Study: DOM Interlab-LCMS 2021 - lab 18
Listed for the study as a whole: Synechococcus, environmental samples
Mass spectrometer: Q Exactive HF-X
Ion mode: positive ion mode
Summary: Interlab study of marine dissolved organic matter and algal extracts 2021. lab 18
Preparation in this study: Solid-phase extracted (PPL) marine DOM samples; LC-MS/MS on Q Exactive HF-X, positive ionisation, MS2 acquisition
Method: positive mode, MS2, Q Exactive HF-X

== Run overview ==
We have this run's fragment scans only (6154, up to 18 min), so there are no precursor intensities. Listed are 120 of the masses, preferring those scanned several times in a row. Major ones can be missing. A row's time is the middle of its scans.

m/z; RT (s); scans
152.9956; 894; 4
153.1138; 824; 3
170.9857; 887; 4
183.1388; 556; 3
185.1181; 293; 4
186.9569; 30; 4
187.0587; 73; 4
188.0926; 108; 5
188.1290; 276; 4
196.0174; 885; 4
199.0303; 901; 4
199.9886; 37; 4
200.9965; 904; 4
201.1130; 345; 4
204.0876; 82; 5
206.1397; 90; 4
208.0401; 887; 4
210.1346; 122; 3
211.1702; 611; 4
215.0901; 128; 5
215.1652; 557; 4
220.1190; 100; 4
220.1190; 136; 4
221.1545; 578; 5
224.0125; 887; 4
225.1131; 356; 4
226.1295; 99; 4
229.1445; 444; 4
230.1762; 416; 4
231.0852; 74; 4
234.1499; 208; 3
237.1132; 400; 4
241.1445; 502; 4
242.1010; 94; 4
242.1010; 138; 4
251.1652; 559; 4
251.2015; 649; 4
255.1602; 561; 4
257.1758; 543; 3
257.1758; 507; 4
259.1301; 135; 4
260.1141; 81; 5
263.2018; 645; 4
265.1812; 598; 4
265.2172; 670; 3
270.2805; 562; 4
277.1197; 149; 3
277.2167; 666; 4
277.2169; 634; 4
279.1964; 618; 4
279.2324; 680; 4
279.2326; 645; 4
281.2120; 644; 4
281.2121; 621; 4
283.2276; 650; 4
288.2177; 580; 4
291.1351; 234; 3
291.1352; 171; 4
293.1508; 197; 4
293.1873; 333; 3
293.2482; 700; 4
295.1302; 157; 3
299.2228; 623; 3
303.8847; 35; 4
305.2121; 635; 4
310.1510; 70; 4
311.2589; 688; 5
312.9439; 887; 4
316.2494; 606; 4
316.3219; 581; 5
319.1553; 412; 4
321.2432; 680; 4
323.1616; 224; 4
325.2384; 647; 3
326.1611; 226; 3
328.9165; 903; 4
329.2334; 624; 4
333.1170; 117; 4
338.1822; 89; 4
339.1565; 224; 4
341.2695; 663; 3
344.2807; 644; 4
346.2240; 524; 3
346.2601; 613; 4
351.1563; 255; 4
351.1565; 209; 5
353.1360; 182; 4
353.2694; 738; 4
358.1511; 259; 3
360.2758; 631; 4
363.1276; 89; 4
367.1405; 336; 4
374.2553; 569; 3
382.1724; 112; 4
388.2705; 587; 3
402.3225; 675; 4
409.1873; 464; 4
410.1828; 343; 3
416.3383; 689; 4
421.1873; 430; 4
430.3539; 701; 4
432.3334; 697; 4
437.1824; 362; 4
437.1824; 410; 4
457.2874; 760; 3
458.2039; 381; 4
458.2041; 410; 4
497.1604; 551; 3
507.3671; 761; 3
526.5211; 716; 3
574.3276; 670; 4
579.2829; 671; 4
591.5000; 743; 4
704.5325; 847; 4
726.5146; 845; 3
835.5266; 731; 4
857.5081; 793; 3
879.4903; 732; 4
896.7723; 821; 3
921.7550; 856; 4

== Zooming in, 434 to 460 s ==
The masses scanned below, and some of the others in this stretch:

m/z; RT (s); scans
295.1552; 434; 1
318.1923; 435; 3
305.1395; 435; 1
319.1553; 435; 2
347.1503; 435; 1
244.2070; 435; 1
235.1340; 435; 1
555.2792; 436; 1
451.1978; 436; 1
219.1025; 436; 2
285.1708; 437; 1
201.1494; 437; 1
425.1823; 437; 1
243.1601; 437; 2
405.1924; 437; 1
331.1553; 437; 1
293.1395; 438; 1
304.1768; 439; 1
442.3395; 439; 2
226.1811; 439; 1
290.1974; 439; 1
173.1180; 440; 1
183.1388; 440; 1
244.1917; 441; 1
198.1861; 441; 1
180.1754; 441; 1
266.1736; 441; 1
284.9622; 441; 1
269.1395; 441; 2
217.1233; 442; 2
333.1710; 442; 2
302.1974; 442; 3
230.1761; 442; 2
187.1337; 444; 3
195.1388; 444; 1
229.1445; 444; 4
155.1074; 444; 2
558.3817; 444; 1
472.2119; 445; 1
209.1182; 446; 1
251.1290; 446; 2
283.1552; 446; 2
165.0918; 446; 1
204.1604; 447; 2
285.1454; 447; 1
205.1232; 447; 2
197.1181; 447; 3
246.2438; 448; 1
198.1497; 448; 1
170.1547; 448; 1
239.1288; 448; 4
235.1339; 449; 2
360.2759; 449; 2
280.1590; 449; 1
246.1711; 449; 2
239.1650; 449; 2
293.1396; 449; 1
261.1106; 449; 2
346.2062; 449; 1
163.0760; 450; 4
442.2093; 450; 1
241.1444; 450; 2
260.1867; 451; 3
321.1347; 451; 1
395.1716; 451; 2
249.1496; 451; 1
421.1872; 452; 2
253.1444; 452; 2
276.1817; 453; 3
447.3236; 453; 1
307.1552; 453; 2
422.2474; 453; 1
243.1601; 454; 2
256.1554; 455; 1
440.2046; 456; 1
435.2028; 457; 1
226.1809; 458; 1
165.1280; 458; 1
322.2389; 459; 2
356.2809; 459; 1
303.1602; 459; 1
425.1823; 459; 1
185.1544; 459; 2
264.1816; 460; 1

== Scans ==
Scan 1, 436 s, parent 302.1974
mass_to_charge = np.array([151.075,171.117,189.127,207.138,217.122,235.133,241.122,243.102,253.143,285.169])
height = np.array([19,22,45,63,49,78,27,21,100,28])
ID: Ion C15H28NO5+, likely [M+NH4]+ of C15H24O5; structure open. Estimated probability 0.98.
Assigned peaks:
- 285.169 = C15H25O5+ (loss of NH3)
- 253.143 = C14H21O4+
- 235.133 = C14H19O3+
- 217.122 = C14H17O2+
- 207.138 = C13H19O2+
- 189.127 = C13H17O+
- 171.117 = C13H15+
- 151.075 = C9H11O2+

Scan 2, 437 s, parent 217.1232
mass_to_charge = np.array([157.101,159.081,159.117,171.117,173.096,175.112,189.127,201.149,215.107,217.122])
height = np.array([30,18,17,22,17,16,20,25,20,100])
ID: Composition C14H17O2+; not identified further. Estimated probability 1.00.
Assigned peaks:
- 217.122 = C14H17O2+ (precursor)
- 189.127 = C13H17O+ (loss of CO)
- 175.112 = C12H15O+ (loss of C2H2O)
- 173.096 = C12H13O+ (loss of C2H4O)
- 171.117 = C13H15+ (loss of CH2O2)
- 159.117 = C12H15+ (loss of C2H2O2)
- 159.081 = C11H11O+ (loss of C3H6O)
- 157.101 = C12H13+ (loss of C2H4O2)

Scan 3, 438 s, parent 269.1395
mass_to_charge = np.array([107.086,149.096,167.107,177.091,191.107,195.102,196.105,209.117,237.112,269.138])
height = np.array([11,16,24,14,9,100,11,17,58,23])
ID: Ion C14H21O5+, likely [M+H]+ of C14H20O5; structure open. Estimated probability 0.97.
Assigned peaks:
- 269.138 = C14H21O5+ (precursor)
- 237.112 = C13H17O4+ (loss of CH4O)
- 209.117 = C12H17O3+ (loss of C2H4O2)
- 195.102 = C11H15O3+ (loss of C3H6O2)
- 191.107 = C12H15O2+ (loss of C2H6O3)
- 177.091 = C11H13O2+ (loss of C3H8O3)
- 167.107 = C10H15O2+
- 149.096 = C10H13O+
- 107.086 = C8H11+

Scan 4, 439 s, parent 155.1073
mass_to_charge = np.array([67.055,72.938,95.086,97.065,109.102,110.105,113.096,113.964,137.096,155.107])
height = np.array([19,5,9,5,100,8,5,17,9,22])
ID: Composition C9H15O2+; not identified further. Estimated probability 1.00.
Assigned peaks:
- 155.107 = C9H15O2+ (precursor)
- 137.096 = C9H13O+ (loss of H2O)
- 113.096 = C7H13O+ (loss of C2H2O)
- 109.102 = C8H13+ (loss of CH2O2)
- 97.065 = C6H9O+ (loss of C3H6O)
- 95.086 = C7H11+ (loss of C2H4O2)
- 67.055 = C5H7+ (loss of C4H8O2)

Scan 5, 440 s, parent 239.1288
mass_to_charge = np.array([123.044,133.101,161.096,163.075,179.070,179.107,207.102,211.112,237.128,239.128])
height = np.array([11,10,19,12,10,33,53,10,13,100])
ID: Ion C13H19O4+, likely [M+H]+ of C13H18O4; structure open. Estimated probability 0.95.
Assigned peaks:
- 239.128 = C13H19O4+ (precursor)
- 207.102 = C12H15O3+ (loss of CH4O)
- 179.107 = C11H15O2+ (loss of C2H4O2)
- 179.070 = C10H11O3+ (loss of C3H8O)
- 163.075 = C10H11O2+ (loss of C3H8O2)
- 161.096 = C11H13O+ (loss of C2H6O3)
- 133.101 = C10H13+
- 123.044 = C7H7O2+

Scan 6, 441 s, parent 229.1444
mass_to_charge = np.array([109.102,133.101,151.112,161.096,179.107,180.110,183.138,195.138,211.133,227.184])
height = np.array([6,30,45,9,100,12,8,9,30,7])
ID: Ion C12H21O4+, likely [M+H]+ of C12H20O4; structure open. Estimated probability 0.94.
Assigned peaks:
- 211.133 = C12H19O3+ (loss of H2O)
- 183.138 = C11H19O2+ (loss of CH2O2)
- 179.107 = C11H15O2+
- 161.096 = C11H13O+
- 151.112 = C10H15O+ (loss of C2H6O3)
- 133.101 = C10H13+
- 109.102 = C8H13+

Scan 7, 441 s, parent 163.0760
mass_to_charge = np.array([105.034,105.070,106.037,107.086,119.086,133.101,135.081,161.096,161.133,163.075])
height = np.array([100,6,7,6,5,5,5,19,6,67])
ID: Ion C10H11O2+, likely [M+H]+ of C10H10O2; structure open. Estimated probability 0.99.
Chance of each structure for C10H10O2 [M+H]+:
- Benzoylacetone, CC(=O)CC(=O)c1ccccc1, p=23%
- Allyl benzoate, C=CCOC(=O)c1ccccc1, p=22%
- cyclopropyl benzoate, O=C(OC1CC1)c1ccccc1, p=16%
- something else, p=39%
Assigned peaks:
- 163.075 = C10H11O2+ (precursor)
- 135.081 = C9H11O+ (loss of CO)
- 119.086 = C9H11+ (loss of CO2)
- 107.086 = C8H11+ (loss of C2O2)
- 105.070 = C8H9+ (loss of C2H2O2)
- 105.034 = C7H5O+ (loss of C3H6O)

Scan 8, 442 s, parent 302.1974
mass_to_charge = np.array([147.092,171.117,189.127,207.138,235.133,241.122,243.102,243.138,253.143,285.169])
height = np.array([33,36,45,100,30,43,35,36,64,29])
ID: Ion C15H28NO5+, likely [M+NH4]+ of C15H24O5; structure open. Estimated probability 0.97.
Assigned peaks:
- 253.143 = C14H21O4+
- 235.133 = C14H19O3+
- 207.138 = C13H19O2+
- 189.127 = C13H17O+
- 171.117 = C13H15+

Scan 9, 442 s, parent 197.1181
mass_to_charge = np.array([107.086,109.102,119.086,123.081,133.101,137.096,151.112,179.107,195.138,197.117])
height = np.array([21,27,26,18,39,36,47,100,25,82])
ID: Composition C11H17O3+; not identified further. Estimated probability 1.00.
Chance of each structure for C11H16O3 [M+H]+:
- Loliolide, CC1(C)CC(O)CC2(C)OC(=O)C=C12, p=17%
- something else, p=83%
Assigned peaks:
- 197.117 = C11H17O3+ (precursor)
- 179.107 = C11H15O2+ (loss of H2O)
- 151.112 = C10H15O+ (loss of CH2O2)
- 137.096 = C9H13O+ (loss of C2H4O2)
- 133.101 = C10H13+ (loss of CH2O2 + H2O)
- 123.081 = C8H11O+ (loss of C3H6O2)
- 119.086 = C9H11+ (loss of C2H6O3)
- 109.102 = C8H13+ (loss of C3H4O3)
- 107.086 = C8H11+ (loss of C3H6O3)

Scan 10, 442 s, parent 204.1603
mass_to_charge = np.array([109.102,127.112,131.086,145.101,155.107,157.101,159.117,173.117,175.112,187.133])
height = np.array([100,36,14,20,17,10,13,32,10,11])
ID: Ion C10H22NO3+, likely [M+NH4]+ of C10H18O3; structure open. Estimated probability 0.98.
Assigned peaks:
- 187.133 = C10H19O3+ (loss of NH3)
- 173.117 = C9H17O3+ (loss of CH5N)
- 155.107 = C9H15O2+
- 127.112 = C8H15O+ (loss of C2H7NO2)
- 109.102 = C8H13+

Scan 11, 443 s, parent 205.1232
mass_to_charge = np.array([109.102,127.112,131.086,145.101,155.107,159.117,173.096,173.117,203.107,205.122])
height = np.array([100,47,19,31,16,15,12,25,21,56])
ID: Composition C13H17O2+; not identified further. Estimated probability 0.99.
Assigned peaks:
- 205.122 = C13H17O2+ (precursor)
- 173.096 = C12H13O+ (loss of CH4O)
- 159.117 = C12H15+ (loss of CH2O2)
- 155.107 = C9H15O2+ (loss of C4H2)
- 145.101 = C11H13+ (loss of C2H4O2)
- 131.086 = C10H11+ (loss of C3H6O2)
- 109.102 = C8H13+ (loss of C5H4O2)

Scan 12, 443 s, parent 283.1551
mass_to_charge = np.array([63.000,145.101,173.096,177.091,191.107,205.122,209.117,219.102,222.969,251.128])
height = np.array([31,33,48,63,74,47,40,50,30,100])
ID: Ion C15H23O5+, likely [M+H]+ of C15H22O5; structure open. Estimated probability 0.95.
Assigned peaks:
- 251.128 = C14H19O4+ (loss of CH4O)
- 219.102 = C13H15O3+
- 209.117 = C12H17O3+ (loss of C3H6O2)
- 205.122 = C13H17O2+ (loss of C2H6O3)
- 191.107 = C12H15O2+ (loss of C3H8O3)
- 177.091 = C11H13O2+
- 173.096 = C12H13O+
- 145.101 = C11H13+

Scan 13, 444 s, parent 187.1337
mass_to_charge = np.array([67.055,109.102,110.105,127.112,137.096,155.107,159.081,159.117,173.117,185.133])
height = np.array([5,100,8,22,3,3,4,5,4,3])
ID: Elutes with scan 10, and the two masses fit one molecule, C10H18O3, as [M+NH4]+ there and [M+H]+ here. The ion is then C10H19O3+.
Assigned peaks:
- 127.112 = C8H15O+ (loss of C2H4O2)
- 109.102 = C8H13+ (loss of C2H6O3)
- 67.055 = C5H7+

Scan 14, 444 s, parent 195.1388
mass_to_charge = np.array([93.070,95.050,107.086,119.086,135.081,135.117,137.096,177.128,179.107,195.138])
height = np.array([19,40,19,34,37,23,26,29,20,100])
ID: Composition C12H19O2+; not identified further. Estimated probability 1.00.
Assigned peaks:
- 195.138 = C12H19O2+ (precursor)
- 179.107 = C11H15O2+ (loss of CH4)
- 177.128 = C12H17O+ (loss of H2O)
- 137.096 = C9H13O+ (loss of C3H6O)
- 135.117 = C10H15+ (loss of C2H4O2)
- 135.081 = C9H11O+ (loss of C3H8O)
- 119.086 = C9H11+ (loss of C3H8O2)
- 107.086 = C8H11+ (loss of C4H8O2)
- 95.050 = C6H7O+
- 93.070 = C7H9+

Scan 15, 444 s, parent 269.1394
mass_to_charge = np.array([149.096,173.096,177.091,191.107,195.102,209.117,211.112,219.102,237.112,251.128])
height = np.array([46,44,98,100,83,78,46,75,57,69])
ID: Composition C14H21O5+; not identified further. Estimated probability 0.99.
Assigned peaks:
- 251.128 = C14H19O4+ (loss of H2O)
- 237.112 = C13H17O4+ (loss of CH4O)
- 219.102 = C13H15O3+
- 209.117 = C12H17O3+ (loss of C2H4O2)
- 195.102 = C11H15O3+ (loss of C3H6O2)
- 191.107 = C12H15O2+ (loss of C2H6O3)
- 177.091 = C11H13O2+ (loss of C3H8O3)
- 173.096 = C12H13O+
- 149.096 = C10H13O+

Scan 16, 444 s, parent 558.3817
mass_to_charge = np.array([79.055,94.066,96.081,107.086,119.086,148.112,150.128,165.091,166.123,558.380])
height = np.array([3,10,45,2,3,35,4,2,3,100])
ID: Best ion formula, uncertain: C33H52NO6+. Estimated probability 0.58.
Assigned peaks:
- 558.380 = C33H52NO6+ (precursor)
- 166.123 = C10H16NO+
- 165.091 = C10H13O2+
- 150.128 = C10H16N+
- 148.112 = C10H14N+
- 119.086 = C9H11+
- 107.086 = C8H11+
- 96.081 = C6H10N+
- 94.066 = C6H8N+
- 79.055 = C6H7+

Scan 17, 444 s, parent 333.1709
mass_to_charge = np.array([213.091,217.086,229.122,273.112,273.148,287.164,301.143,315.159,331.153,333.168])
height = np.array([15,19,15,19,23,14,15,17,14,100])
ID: Composition C19H25O5+; not identified further. Estimated probability 1.00.
Assigned peaks:
- 333.168 = C19H25O5+ (precursor)
- 315.159 = C19H23O4+ (loss of H2O)
- 301.143 = C18H21O4+ (loss of CH4O)
- 287.164 = C18H23O3+ (loss of CH2O2)
- 273.148 = C17H21O3+ (loss of C2H4O2)
- 273.112 = C16H17O4+ (loss of C3H8O)
- 229.122 = C15H17O2+
- 217.086 = C13H13O3+
- 213.091 = C14H13O2+

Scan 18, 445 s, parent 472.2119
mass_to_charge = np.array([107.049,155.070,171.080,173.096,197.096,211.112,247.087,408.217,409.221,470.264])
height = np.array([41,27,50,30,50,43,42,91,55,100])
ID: Formula: undetermined. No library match.

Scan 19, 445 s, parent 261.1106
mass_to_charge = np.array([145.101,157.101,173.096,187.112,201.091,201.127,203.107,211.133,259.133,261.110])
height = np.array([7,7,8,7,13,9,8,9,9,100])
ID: Ion C13H18NaO4+, likely [M+Na]+ of C13H18O4; structure open. Estimated probability 0.82.
Assigned peaks:
- 261.110 = C13H18NaO4+ (precursor)
- 203.107 = C13H15O2+
- 201.091 = C13H13O2+
- 187.112 = C13H15O+
- 173.096 = C12H13O+
- 157.101 = C12H13+
- 145.101 = C11H13+

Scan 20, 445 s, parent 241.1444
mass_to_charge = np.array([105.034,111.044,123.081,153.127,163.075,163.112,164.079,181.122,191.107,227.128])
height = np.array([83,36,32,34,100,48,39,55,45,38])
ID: Ion C13H21O4+, likely [M+H]+ of C13H20O4; structure open. Estimated probability 0.95.
Assigned peaks:
- 227.128 = C12H19O4+ (loss of CH2)
- 191.107 = C12H15O2+
- 181.122 = C11H17O2+ (loss of C2H4O2)
- 163.112 = C11H15O+ (loss of C2H6O3)
- 163.075 = C10H11O2+
- 153.127 = C10H17O+ (loss of C3H4O3)
- 123.081 = C8H11O+
- 111.044 = C6H7O2+
- 105.034 = C7H5O+

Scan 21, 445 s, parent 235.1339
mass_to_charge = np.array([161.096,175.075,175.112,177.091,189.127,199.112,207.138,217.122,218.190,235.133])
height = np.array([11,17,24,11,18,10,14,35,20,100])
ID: Composition C14H19O3+; not identified further. Estimated probability 1.00.
Assigned peaks:
- 235.133 = C14H19O3+ (precursor)
- 217.122 = C14H17O2+ (loss of H2O)
- 207.138 = C13H19O2+ (loss of CO)
- 199.112 = C14H15O+ (loss of 2 H2O)
- 189.127 = C13H17O+ (loss of CH2O2)
- 177.091 = C11H13O2+ (loss of C3H6O)
- 175.112 = C12H15O+ (loss of C2H4O2)
- 175.075 = C11H11O2+ (loss of C3H8O)
- 161.096 = C11H13O+ (loss of C3H6O2)

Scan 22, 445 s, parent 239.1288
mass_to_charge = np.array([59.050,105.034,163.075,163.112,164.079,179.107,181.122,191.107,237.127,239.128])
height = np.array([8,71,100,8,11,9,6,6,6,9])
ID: Ion C13H19O4+, likely [M+H]+ of C13H18O4; structure open. Estimated probability 0.94. Likely class: Benzene and substituted derivatives.
Assigned peaks:
- 239.128 = C13H19O4+ (precursor)
- 191.107 = C12H15O2+ (loss of CH4O2)
- 181.122 = C11H17O2+ (loss of C2H2O2)
- 179.107 = C11H15O2+ (loss of C2H4O2)
- 163.112 = C11H15O+ (loss of C2H4O3)
- 163.075 = C10H11O2+ (loss of C3H8O2)
- 105.034 = C7H5O+
- 59.050 = C3H7O+

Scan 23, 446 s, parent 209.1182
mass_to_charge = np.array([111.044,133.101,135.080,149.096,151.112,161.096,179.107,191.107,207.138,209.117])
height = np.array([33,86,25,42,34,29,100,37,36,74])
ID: Composition C12H17O3+; not identified further. Estimated probability 1.00.
Assigned peaks:
- 209.117 = C12H17O3+ (precursor)
- 191.107 = C12H15O2+ (loss of H2O)
- 179.107 = C11H15O2+ (loss of CH2O)
- 161.096 = C11H13O+ (loss of CH4O2)
- 151.112 = C10H15O+ (loss of C2H2O2)
- 149.096 = C10H13O+ (loss of C2H4O2)
- 135.080 = C9H11O+ (loss of C3H6O2)
- 133.101 = C10H13+ (loss of C2H4O3)
- 111.044 = C6H7O2+ (loss of C6H10O)

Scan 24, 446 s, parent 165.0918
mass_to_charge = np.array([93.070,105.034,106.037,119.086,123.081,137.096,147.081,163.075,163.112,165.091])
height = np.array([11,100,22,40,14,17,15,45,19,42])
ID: Composition C10H13O2+; not identified further. Estimated probability 1.00.
Assigned peaks:
- 165.091 = C10H13O2+ (precursor)
- 147.081 = C10H11O+ (loss of H2O)
- 137.096 = C9H13O+ (loss of CO)
- 123.081 = C8H11O+ (loss of C2H2O)
- 119.086 = C9H11+ (loss of CH2O2)
- 105.034 = C7H5O+ (loss of C3H8O)
- 93.070 = C7H9+ (loss of C3H4O2)

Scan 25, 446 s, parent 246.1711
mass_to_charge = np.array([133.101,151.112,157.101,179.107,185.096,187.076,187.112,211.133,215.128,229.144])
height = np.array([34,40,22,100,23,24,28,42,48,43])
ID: Ion C12H24NO4+, likely [M+NH4]+ of C12H20O4; structure open. Estimated probability 0.99.
Assigned peaks:
- 229.144 = C12H21O4+ (loss of NH3)
- 215.128 = C11H19O4+ (loss of CH5N)
- 211.133 = C12H19O3+ (loss of H2O + NH3)
- 179.107 = C11H15O2+
- 157.101 = C12H13+
- 151.112 = C10H15O+
- 133.101 = C10H13+

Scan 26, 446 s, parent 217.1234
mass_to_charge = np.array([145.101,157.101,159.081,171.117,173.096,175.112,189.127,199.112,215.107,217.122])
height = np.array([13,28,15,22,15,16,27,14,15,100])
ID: Composition C14H17O2+; not identified further. Estimated probability 0.99.
Assigned peaks:
- 217.122 = C14H17O2+ (precursor)
- 199.112 = C14H15O+ (loss of H2O)
- 189.127 = C13H17O+ (loss of CO)
- 175.112 = C12H15O+ (loss of C2H2O)
- 173.096 = C12H13O+ (loss of C2H4O)
- 171.117 = C13H15+ (loss of CH2O2)
- 159.081 = C11H11O+ (loss of C3H6O)
- 157.101 = C12H13+ (loss of C2H4O2)
- 145.101 = C11H13+ (loss of C3H4O2)

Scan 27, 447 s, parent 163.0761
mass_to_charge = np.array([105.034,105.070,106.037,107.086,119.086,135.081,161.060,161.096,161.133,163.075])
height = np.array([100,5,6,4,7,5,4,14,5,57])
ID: Composition C10H11O2+; not identified further. May be an in-source fragment. Estimated probability 1.00.
Assigned peaks:
- 163.075 = C10H11O2+ (precursor)
- 135.081 = C9H11O+ (loss of CO)
- 119.086 = C9H11+ (loss of CO2)
- 107.086 = C8H11+ (loss of C2O2)
- 105.070 = C8H9+ (loss of C2H2O2)
- 105.034 = C7H5O+ (loss of C3H6O)

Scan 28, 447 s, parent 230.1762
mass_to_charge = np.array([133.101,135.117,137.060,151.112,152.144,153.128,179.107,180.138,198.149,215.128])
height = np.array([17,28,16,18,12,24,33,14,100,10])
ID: Composition C12H24NO3+; not identified further. Estimated probability 1.00.
Assigned peaks:
- 198.149 = C11H20NO2+ (loss of CH4O)
- 180.138 = C11H18NO+
- 153.128 = C10H17O+ (loss of C2H7NO2)
- 152.144 = C10H18N+ (loss of C2H6O3)
- 151.112 = C10H15O+
- 135.117 = C10H15+
- 133.101 = C10H13+

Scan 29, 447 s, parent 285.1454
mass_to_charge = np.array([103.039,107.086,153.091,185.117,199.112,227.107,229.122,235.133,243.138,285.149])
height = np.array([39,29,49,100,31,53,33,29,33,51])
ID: Small ions: 107.086 C8H11+, 103.039 C4H7O3+. Formula: undetermined. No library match.

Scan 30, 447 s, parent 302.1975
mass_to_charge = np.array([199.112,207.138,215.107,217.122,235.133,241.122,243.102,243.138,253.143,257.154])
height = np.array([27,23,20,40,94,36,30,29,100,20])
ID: Ion C15H28NO5+, likely [M+NH4]+ of C15H24O5; structure open. Estimated probability 0.98.
Assigned peaks:
- 253.143 = C14H21O4+
- 235.133 = C14H19O3+
- 217.122 = C14H17O2+
- 207.138 = C13H19O2+
- 199.112 = C14H15O+

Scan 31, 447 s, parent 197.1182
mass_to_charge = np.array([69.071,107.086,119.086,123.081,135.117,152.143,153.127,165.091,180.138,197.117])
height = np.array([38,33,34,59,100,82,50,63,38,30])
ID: Composition C11H17O3+; not identified further. Estimated probability 1.00.
Assigned peaks:
- 197.117 = C11H17O3+ (precursor)
- 165.091 = C10H13O2+ (loss of CH4O)
- 153.127 = C10H17O+ (loss of CO2)
- 135.117 = C10H15+ (loss of CH2O3)
- 123.081 = C8H11O+ (loss of C3H6O2)
- 119.086 = C9H11+ (loss of C2H6O3)
- 107.086 = C8H11+ (loss of C3H6O3)
- 69.071 = C5H9+

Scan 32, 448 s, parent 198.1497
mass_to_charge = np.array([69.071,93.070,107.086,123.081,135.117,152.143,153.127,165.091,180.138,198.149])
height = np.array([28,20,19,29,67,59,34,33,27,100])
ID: Composition C11H20NO2+; not identified further. Estimated probability 1.00.
Assigned peaks:
- 198.149 = C11H20NO2+ (precursor)
- 180.138 = C11H18NO+ (loss of H2O)
- 153.127 = C10H17O+ (loss of CH3NO)
- 152.143 = C10H18N+ (loss of CH2O2)
- 135.117 = C10H15+ (loss of CH5NO2)
- 123.081 = C8H11O+ (loss of C3H9NO)
- 107.086 = C8H11+ (loss of C3H9NO2)
- 93.070 = C7H9+
- 69.071 = C5H9+

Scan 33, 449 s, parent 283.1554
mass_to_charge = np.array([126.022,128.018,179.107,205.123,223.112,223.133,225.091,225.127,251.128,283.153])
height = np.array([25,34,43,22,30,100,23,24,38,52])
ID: Composition C15H23O5+; not identified further. Estimated probability 0.97.
Assigned peaks:
- 283.153 = C15H23O5+ (precursor)
- 251.128 = C14H19O4+ (loss of CH4O)
- 223.133 = C13H19O3+ (loss of C2H4O2)
- 205.123 = C13H17O2+ (loss of C2H6O3)
- 179.107 = C11H15O2+

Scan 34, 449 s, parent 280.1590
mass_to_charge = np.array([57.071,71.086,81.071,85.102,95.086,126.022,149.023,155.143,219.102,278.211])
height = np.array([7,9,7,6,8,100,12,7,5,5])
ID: Ion C12H26NO4S+, likely [M+H]+ of C12H25NO4S; structure open. Estimated probability 0.93. Likely class: Fatty Acyls.
Assigned peaks:
- 155.143 = C10H19O+
- 126.022 = C2H8NO3S+
- 95.086 = C7H11+
- 85.102 = C6H13+
- 81.071 = C6H9+
- 71.086 = C5H11+
- 57.071 = C4H9+

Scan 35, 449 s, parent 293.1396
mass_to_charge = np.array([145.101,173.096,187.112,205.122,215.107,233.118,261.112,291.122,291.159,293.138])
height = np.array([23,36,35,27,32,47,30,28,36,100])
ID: Ion C16H21O5+, likely [M+H]+ of C16H20O5; structure open. Estimated probability 0.93.
Assigned peaks:
- 293.138 = C16H21O5+ (precursor)
- 261.112 = C15H17O4+ (loss of CH4O)
- 233.118 = C14H17O3+ (loss of C2H4O2)
- 215.107 = C14H15O2+ (loss of C2H6O3)
- 205.122 = C13H17O2+ (loss of C3H4O3)
- 187.112 = C13H15O+
- 173.096 = C12H13O+
- 145.101 = C11H13+

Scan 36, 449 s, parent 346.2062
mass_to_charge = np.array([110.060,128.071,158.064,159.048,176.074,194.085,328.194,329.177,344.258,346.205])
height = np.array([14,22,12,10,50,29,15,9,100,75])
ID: Neutral losses: H2O to 328.194. Small ions: 110.060 C6H8NO+. Formula: undetermined. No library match.

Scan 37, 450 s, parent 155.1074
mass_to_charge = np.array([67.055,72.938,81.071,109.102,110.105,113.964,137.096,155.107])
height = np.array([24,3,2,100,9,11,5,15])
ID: Composition C9H15O2+; not identified further. Estimated probability 1.00.
Assigned peaks:
- 155.107 = C9H15O2+ (precursor)
- 137.096 = C9H13O+ (loss of H2O)
- 109.102 = C8H13+ (loss of CH2O2)
- 67.055 = C5H7+ (loss of C4H8O2)

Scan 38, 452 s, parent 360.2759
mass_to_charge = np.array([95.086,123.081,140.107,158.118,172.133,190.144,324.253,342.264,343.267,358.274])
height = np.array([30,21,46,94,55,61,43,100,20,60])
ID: Composition C19H38NO5+; not identified further. Estimated probability 0.96.
Assigned peaks:
- 342.264 = C19H36NO4+ (loss of H2O)
- 324.253 = C19H34NO3+ (loss of 2 H2O)
- 190.144 = C9H20NO3+
- 172.133 = C9H18NO2+
- 158.118 = C8H16NO2+
- 140.107 = C8H14NO+
- 123.081 = C8H11O+
- 95.086 = C7H11+

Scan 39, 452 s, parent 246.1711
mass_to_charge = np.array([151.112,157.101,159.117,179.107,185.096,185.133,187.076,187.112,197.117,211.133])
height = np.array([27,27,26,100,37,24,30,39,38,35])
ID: Ion C12H24NO4+, likely [M+NH4]+ of C12H20O4; structure open.

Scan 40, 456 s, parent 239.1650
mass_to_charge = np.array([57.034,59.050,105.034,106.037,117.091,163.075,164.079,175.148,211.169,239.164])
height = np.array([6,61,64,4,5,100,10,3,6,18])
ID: Ion C14H23O3+, likely [M+H]+ of C14H22O3; structure open. This scan alone may not settle the call. Estimated probability 0.77.
Assigned peaks:
- 239.164 = C14H23O3+ (precursor)
- 211.169 = C13H23O2+ (loss of CO)
- 117.091 = C6H13O2+
- 105.034 = C7H5O+
- 59.050 = C3H7O+
- 57.034 = C3H5O+

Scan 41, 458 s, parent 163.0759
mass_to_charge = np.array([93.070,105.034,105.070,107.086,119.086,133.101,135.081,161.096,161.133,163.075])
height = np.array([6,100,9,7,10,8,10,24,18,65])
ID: Composition C10H11O2+; not identified further. Estimated probability 1.00.
Chance of each structure for C10H10O2 [M+H]+:
- Allyl benzoate, C=CCOC(=O)c1ccccc1, p=20%
- Benzoylacetone, CC(=O)CC(=O)c1ccccc1, p=10%
- cyclopropyl benzoate, O=C(OC1CC1)c1ccccc1, p=6%
- something else, p=64%
Assigned peaks:
- 163.075 = C10H11O2+ (precursor)
- 135.081 = C9H11O+ (loss of CO)
- 119.086 = C9H11+ (loss of CO2)
- 107.086 = C8H11+ (loss of C2O2)
- 105.070 = C8H9+ (loss of C2H2O2)
- 105.034 = C7H5O+ (loss of C3H6O)
- 93.070 = C7H9+ (loss of C3H2O2)

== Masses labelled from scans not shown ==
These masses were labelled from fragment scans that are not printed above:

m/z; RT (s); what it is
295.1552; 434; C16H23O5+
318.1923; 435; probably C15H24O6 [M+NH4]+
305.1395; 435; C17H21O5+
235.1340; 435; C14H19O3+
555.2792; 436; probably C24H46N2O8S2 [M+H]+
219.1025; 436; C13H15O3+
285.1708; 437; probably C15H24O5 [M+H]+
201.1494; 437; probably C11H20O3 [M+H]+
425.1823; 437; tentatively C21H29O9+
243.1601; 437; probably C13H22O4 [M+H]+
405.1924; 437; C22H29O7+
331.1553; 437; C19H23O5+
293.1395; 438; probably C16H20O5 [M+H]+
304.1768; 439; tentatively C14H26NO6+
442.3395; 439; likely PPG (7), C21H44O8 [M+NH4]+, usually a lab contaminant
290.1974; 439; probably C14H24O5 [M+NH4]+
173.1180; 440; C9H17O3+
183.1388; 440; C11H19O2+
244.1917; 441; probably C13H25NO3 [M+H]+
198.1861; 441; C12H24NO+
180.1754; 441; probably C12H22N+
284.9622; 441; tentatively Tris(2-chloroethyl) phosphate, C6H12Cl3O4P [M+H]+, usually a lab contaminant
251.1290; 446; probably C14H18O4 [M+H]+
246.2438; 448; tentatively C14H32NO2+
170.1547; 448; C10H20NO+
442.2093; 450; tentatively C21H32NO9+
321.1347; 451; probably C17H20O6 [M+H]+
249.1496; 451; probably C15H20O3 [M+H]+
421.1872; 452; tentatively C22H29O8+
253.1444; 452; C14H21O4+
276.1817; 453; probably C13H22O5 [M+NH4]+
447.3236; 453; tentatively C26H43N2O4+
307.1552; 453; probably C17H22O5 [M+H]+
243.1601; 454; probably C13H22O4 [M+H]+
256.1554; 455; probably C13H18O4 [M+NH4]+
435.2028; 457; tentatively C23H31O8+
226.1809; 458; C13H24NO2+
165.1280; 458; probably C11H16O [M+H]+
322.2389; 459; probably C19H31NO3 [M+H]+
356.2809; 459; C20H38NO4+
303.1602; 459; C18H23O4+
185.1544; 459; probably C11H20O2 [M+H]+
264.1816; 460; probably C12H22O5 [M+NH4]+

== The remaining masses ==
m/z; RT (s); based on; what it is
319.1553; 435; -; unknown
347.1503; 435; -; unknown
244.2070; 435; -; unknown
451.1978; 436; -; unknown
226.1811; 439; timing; probably [M+H-H2O]+ of the molecule that gives 244.1917 (C13H25NO3)
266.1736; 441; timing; probably [M+Na]+ of the molecule that gives 244.1917 (C13H25NO3)
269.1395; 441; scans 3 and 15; probably C14H20O5 [M+H]+
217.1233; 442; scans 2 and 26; C14H17O2+
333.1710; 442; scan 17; C19H25O5+
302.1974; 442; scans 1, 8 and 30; probably C15H24O5 [M+NH4]+
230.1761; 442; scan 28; C12H24NO3+
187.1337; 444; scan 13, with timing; probably [M+H]+ of the molecule that gives 204.1604 (C10H18O3)
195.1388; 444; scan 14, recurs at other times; C12H19O2+ (perhaps background, or a peak's tail)
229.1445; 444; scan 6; probably C12H20O4 [M+H]+
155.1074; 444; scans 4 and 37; C9H15O2+
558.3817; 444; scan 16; tentatively C33H52NO6+
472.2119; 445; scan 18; unknown
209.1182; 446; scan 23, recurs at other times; C12H17O3+ (perhaps background, or a peak's tail)
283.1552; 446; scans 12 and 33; probably C15H22O5 [M+H]+
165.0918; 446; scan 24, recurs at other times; C10H13O2+ (perhaps background, or a peak's tail)
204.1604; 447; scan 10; probably C10H18O3 [M+NH4]+
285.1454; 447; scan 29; unknown
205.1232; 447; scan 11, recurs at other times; C13H17O2+ (perhaps background, or a peak's tail)
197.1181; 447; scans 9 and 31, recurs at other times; C11H17O3+ (perhaps background, or a peak's tail)
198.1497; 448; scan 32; C11H20NO2+
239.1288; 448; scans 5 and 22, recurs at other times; probably C13H18O4 [M+H]+ (perhaps background, or a peak's tail)
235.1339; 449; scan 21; C14H19O3+
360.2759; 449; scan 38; C19H38NO5+
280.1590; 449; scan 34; probably C12H25NO4S [M+H]+
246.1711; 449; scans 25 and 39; probably C12H20O4 [M+NH4]+
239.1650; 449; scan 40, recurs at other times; probably C14H22O3 [M+H]+ (perhaps background, or a peak's tail)
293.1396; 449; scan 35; probably C16H20O5 [M+H]+
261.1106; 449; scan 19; probably C13H18O4 [M+Na]+
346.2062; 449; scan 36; unknown
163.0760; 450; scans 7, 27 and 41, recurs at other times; probably C10H10O2 [M+H]+ (perhaps background, or a peak's tail)
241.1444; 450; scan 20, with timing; probably [M+H-H2O]+ of the molecule that gives 276.1817 (C13H22O5)
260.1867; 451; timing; probably [M+NH4]+ of the molecule that gives 243.1601 (C13H22O4)
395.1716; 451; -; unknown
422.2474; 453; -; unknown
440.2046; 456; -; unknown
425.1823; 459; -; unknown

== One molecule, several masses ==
- At 441 s, 3 masses probably come from one molecule, C13H25NO3: 244.1917 [M+H]+, 266.1736 [M+Na]+ and 226.1811 [M+H-H2O]+.
- At 447 s, 2 masses probably come from one molecule, C10H18O3: 204.1604 [M+NH4]+ and 187.1337 [M+H]+.
- At 453 s, 2 masses probably come from one molecule, C13H22O5: 276.1817 [M+NH4]+ and 241.1444 [M+H-H2O]+.
- At 454 s, 2 masses probably come from one molecule, C13H22O4: 243.1601 [M+H]+ and 260.1867 [M+NH4]+.